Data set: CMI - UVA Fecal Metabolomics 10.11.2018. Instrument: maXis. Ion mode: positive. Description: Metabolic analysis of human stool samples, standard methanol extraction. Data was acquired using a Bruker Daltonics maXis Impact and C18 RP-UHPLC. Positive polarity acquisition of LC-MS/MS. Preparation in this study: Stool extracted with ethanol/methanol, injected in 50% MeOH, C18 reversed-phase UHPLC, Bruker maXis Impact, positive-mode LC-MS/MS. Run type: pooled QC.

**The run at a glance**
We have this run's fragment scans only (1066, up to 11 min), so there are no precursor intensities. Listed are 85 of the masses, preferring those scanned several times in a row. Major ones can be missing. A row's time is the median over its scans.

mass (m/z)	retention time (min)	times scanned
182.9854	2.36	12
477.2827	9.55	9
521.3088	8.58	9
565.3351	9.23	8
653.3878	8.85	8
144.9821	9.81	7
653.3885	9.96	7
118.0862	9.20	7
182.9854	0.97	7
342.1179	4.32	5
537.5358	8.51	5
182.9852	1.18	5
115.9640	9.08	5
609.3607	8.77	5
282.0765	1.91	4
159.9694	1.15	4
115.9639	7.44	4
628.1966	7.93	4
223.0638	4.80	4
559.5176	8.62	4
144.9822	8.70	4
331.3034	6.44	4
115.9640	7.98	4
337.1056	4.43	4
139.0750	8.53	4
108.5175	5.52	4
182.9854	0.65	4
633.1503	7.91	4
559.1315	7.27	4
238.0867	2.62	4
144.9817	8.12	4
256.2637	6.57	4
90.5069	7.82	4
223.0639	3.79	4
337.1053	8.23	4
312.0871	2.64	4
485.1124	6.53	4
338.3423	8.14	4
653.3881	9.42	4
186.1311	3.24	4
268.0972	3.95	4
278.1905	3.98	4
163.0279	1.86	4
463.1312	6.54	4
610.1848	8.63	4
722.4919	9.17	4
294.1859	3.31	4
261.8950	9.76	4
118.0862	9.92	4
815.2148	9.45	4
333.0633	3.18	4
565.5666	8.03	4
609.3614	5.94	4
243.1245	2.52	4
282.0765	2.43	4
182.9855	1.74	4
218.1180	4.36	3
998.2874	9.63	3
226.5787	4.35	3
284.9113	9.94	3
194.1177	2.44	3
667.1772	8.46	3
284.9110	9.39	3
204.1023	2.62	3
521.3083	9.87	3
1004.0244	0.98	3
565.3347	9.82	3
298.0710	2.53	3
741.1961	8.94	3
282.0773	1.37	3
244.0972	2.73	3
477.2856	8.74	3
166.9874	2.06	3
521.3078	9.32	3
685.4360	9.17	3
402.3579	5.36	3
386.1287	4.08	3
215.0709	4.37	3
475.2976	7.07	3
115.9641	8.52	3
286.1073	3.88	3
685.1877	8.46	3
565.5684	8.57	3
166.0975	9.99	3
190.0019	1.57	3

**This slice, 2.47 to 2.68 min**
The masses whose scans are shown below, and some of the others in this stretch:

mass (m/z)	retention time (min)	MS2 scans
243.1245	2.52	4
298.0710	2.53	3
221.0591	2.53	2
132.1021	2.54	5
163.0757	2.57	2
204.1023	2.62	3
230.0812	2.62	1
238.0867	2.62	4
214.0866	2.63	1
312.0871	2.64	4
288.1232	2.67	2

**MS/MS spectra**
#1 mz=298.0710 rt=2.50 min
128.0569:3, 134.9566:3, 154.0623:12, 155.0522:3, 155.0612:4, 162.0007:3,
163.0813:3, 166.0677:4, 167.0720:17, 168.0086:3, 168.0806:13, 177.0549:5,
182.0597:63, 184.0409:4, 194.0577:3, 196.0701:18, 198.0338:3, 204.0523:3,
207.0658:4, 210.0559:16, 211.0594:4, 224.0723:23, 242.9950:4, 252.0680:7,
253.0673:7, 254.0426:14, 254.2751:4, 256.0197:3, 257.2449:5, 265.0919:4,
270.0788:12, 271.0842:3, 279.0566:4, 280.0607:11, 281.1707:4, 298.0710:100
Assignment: Ion C16H12NO5+, likely [M+H]+ of C16H11NO5; structure open. Estimated probability 0.83.
Fragment ions:
m/z 167.0720 C12H9N+•
m/z 168.0806 C12H10N+
m/z 177.0549 C10H9O3+
m/z 182.0597 C12H8NO+
m/z 184.0409 C11H6NO2+
m/z 210.0559 C13H8NO2+
m/z 224.0723 C14H10NO2+
m/z 280.0607 C16H10NO4+
m/z 298.0710 precursor

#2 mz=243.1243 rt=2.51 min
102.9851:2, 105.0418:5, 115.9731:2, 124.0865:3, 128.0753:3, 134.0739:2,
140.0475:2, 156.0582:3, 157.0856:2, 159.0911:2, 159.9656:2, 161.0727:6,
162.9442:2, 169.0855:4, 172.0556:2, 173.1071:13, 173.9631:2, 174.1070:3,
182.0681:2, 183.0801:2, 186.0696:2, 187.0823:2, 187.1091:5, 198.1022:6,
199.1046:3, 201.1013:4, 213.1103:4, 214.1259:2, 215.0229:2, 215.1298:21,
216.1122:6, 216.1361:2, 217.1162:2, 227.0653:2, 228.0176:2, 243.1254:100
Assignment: Ion formula probably C13H15N4O+. Estimated probability 0.54.
Candidates for C13H14N4O [M+H]+, with the chance of each:
0.19 O=C1CN2Cc3c(ccc4c3NCCC4)N=C2N1
0.81 not listed
Fragment ions:
m/z 124.0865 C6H10N3+
m/z 134.0739 C9H10O+•
m/z 156.0582 C11H8O+•
m/z 159.0911 C10H11N2+
m/z 173.1071 C11H13N2+
m/z 198.1022 C12H12N3+
m/z 201.1013 C12H13N2O+
m/z 215.1298 C12H15N4+
m/z 216.1122 C12H14N3O+
m/z 243.1254 precursor

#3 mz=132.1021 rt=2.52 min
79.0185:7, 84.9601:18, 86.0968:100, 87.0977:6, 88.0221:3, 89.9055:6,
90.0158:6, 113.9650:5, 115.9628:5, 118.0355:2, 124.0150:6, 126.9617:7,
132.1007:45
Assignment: Ion C6H14NO2+, likely [M+H]+ of C6H13NO2; structure open. Estimated probability 0.92. Class: Carboxylic acids and derivatives. A better scan would help confirm this.
Candidates for C6H13NO2 [M+H]+, with the chance of each:
0.11 Leucine, CC(C)CC(N)C(=O)O
0.04 Isoleucine, CCC(C)C(N)C(=O)O
0.85 not listed
Fragment ions:
m/z 86.0968 C5H12N+
m/z 132.1007 precursor

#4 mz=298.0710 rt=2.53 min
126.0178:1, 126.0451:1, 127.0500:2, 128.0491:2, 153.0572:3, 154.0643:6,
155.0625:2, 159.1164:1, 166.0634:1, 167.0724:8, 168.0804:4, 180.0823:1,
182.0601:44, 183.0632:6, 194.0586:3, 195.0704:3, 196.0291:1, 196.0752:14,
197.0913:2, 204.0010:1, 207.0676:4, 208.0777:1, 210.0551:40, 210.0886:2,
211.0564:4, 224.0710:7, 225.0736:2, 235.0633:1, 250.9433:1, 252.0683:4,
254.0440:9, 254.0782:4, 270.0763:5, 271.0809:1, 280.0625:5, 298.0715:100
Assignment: Ion C16H12NO5+, likely [M+H]+ of C16H11NO5; structure open. Estimated probability 0.71.
Fragment ions:
m/z 128.0491 C9H6N+
m/z 154.0643 C11H8N+
m/z 167.0724 C12H9N+•
m/z 168.0804 C12H10N+
m/z 182.0601 C12H8NO+
m/z 196.0752 C13H10NO+
m/z 210.0551 C13H8NO2+
m/z 224.0710 C14H10NO2+
m/z 254.0440 C14H8NO4+
m/z 270.0763 C15H12NO4+
m/z 280.0625 C16H10NO4+
m/z 298.0715 precursor

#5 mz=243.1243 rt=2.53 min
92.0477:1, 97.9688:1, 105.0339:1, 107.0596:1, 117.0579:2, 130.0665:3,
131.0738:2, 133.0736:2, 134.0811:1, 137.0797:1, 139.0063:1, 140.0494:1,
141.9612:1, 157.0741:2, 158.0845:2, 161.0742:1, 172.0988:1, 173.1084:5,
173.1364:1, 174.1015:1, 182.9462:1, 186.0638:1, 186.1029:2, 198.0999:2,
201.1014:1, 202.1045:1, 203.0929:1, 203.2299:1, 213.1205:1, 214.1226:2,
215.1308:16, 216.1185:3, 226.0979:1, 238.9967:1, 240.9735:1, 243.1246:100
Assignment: C13H15N4O+ fits the precursor's mass; [M+H]+ of C13H14N4O. Structure not assigned.
Fragment ions:
m/z 105.0339 C7H5O+
m/z 107.0596 C6H7N2+
m/z 130.0665 C9H8N+
m/z 131.0738 C9H9N+•
m/z 140.0494 C10H6N+
m/z 158.0845 C10H10N2+•
m/z 173.1084 C11H13N2+
m/z 174.1015 C10H12N3+
m/z 186.1029 C11H12N3+
m/z 201.1014 C12H13N2O+
m/z 203.0929 C10H11N4O+
m/z 214.1226 C12H14N4+•
m/z 215.1308 C12H15N4+
m/z 226.0979 C13H12N3O+
m/z 243.1246 precursor

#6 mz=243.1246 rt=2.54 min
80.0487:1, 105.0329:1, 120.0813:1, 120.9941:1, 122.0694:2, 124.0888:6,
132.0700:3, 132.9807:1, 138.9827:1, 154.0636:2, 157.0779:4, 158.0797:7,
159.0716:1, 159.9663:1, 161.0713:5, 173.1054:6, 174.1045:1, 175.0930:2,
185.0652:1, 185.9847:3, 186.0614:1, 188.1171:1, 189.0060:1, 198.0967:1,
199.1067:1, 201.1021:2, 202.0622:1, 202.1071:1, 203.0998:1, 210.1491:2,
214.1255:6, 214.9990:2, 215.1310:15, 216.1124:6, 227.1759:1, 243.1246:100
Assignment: Neutral losses: HCN to 216.1124. Small ions: 120.0813 C8H10N+.

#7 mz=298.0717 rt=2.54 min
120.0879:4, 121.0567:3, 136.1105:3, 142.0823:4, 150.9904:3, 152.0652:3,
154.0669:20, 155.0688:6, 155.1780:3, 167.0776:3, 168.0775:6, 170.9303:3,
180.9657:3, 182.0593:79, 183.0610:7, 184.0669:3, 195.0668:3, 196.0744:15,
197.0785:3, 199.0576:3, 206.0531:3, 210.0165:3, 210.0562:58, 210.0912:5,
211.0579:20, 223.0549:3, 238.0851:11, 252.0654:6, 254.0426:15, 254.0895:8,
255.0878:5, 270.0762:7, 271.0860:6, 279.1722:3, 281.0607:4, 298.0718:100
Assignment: Ion C16H12NO5+, likely [M+H]+ of C16H11NO5; structure open. A better scan would help confirm this. Estimated probability 0.77.
Fragment ions:
m/z 182.0593 C12H8NO+
m/z 210.0562 C13H8NO2+
m/z 210.0912 C14H12NO+
m/z 252.0654 C15H10NO3+
m/z 270.0762 C15H12NO4+
m/z 298.0718 precursor

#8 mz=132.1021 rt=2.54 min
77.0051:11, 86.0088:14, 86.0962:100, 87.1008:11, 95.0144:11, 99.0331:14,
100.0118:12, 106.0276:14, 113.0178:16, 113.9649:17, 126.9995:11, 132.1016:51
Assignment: Composition C6H14NO2+; not identified further. A better scan would help confirm this.

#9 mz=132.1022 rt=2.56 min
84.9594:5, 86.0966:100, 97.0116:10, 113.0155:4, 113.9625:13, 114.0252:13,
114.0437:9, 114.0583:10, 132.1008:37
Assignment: Tentatively Leucine, CC(C)CC(N)C(=O)O or a related isomer (C6H13NO2, [M+H]+). Estimated probability 0.55. Class: Carboxylic acids and derivatives. A better scan would help confirm this.
Fragment ions:
m/z 86.0966 C5H12N+
m/z 132.1008 precursor

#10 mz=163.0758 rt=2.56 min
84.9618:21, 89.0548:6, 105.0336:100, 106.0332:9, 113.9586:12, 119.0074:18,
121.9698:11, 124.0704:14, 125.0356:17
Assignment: Ion C10H11O2+, likely [M+H]+ of C10H10O2; structure open. Estimated probability 0.75.
Candidates for C10H10O2 [M+H]+, with the chance of each:
0.16 1-(7-methoxycyclohepta-1,3,4,6-tetraen-1-yl)ethanone, COC1=CC=C=CC=C1C(C)=O
0.13 Benzoylacetone, CC(=O)CC(=O)c1ccccc1
0.08 Allyl benzoate, C=CCOC(=O)c1ccccc1
0.63 not listed
Fragment ions:
m/z 105.0336 C7H5O+

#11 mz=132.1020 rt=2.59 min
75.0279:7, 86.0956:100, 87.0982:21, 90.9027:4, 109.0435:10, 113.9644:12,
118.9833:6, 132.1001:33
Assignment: Tentatively Leucine, CC(C)CC(N)C(=O)O or a related isomer (C6H13NO2, [M+H]+). Estimated probability 0.56. Class: Carboxylic acids and derivatives. A better scan would help confirm this.
Fragment ions:
m/z 86.0956 C5H12N+

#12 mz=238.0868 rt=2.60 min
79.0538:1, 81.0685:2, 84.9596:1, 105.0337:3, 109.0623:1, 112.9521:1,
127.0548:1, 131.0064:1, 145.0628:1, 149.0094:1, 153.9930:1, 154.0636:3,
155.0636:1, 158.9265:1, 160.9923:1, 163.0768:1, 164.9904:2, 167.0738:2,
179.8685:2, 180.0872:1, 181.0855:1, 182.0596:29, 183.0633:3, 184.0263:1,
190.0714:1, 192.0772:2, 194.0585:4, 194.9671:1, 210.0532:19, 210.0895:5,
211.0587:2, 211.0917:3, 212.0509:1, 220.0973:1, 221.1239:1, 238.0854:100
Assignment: Ion formula probably C15H12NO2+. This spectrum alone may not be enough to confirm it.

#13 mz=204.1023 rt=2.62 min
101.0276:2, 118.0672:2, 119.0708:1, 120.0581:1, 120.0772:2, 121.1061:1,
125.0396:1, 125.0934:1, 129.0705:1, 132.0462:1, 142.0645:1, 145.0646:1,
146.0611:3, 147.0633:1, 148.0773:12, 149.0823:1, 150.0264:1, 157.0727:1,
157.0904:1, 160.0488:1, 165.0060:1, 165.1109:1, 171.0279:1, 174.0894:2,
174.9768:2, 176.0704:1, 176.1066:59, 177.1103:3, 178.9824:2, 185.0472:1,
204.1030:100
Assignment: Ion C12H14NO2+, likely [M+H]+ of C12H13NO2; structure open. A better scan would help confirm this. Estimated probability 0.75.
Fragment ions:
m/z 146.0611 C9H8NO+
m/z 176.1066 C11H14NO+
m/z 204.1030 precursor

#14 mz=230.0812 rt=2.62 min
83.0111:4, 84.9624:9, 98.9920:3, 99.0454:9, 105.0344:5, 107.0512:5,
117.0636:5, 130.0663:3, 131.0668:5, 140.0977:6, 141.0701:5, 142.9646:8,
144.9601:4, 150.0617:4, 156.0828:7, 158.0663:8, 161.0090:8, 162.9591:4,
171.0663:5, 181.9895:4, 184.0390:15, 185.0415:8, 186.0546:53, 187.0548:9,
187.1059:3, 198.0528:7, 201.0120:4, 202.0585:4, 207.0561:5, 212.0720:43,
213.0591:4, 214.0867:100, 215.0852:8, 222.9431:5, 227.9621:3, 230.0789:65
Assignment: Neutral losses: C2H6O to 184.0390. Candidate ion formulas, none certain: C13H12NO3+, score 0.94. If right, neutral C13H11NO3, [M+H]+. Under C13H12NO3+: assigned product ions: 212.0720 C13H10NO2+, 186.0546 C11H8NO2+, 184.0390 C11H6NO2+, 141.0701 C11H9+, 105.0344 C7H5O+, 99.0454 C5H7O2+.

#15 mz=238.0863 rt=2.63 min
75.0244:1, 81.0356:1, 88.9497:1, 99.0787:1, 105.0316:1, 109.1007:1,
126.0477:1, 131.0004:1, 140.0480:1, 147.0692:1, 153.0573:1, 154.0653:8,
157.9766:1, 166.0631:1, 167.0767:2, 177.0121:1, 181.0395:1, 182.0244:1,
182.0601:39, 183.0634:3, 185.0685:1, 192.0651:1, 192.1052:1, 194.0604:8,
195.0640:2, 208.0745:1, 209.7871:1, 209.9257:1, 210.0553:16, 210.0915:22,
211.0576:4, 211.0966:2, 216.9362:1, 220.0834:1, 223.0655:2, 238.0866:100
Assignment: Composition C15H12NO2+; not identified further. Estimated probability 0.99.
Fragment ions:
m/z 154.0653 C11H8N+
m/z 182.0601 C12H8NO+
m/z 194.0604 C13H8NO+
m/z 210.0553 C13H8NO2+
m/z 210.0915 C14H12NO+
m/z 238.0866 precursor

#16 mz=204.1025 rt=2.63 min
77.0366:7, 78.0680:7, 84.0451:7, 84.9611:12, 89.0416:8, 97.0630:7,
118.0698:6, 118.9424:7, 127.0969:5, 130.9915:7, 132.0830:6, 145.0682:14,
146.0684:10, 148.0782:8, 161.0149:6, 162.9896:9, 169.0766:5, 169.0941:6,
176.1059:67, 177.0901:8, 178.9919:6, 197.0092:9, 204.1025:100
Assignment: Ion formula probably C12H14NO2+.

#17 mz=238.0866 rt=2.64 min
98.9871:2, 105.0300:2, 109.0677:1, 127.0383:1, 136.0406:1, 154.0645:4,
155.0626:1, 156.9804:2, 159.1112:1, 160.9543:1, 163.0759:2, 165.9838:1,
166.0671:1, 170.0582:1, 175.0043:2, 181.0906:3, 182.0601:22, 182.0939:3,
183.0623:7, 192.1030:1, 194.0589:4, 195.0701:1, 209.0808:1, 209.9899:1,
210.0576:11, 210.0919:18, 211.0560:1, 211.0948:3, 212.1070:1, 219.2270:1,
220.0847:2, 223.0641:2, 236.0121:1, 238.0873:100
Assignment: Ion formula probably C15H12NO2+. May be an in-source fragment. Estimated probability 0.89.
Fragment ions:
m/z 136.0406 C7H6NO2+
m/z 154.0645 C11H8N+
m/z 182.0601 C12H8NO+
m/z 194.0589 C13H8NO+
m/z 210.0919 C14H12NO+
m/z 223.0641 C14H9NO2+•
m/z 238.0873 precursor

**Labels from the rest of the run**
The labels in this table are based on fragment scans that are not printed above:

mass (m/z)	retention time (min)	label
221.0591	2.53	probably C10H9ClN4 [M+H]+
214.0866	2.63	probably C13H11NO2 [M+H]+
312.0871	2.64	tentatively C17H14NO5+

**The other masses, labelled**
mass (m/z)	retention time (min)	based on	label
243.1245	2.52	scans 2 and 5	probably C13H14N4O [M+H]+
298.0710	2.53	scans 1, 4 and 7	probably C16H11NO5 [M+H]+
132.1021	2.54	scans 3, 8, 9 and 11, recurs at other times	tentatively Leucine or an isomer, C6H13NO2 [M+H]+ (perhaps background, or a peak's tail)
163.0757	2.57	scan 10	probably C10H10O2 [M+H]+
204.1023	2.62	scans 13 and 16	probably C12H13NO2 [M+H]+
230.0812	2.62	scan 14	unknown
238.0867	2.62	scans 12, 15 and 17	tentatively C15H12NO2+
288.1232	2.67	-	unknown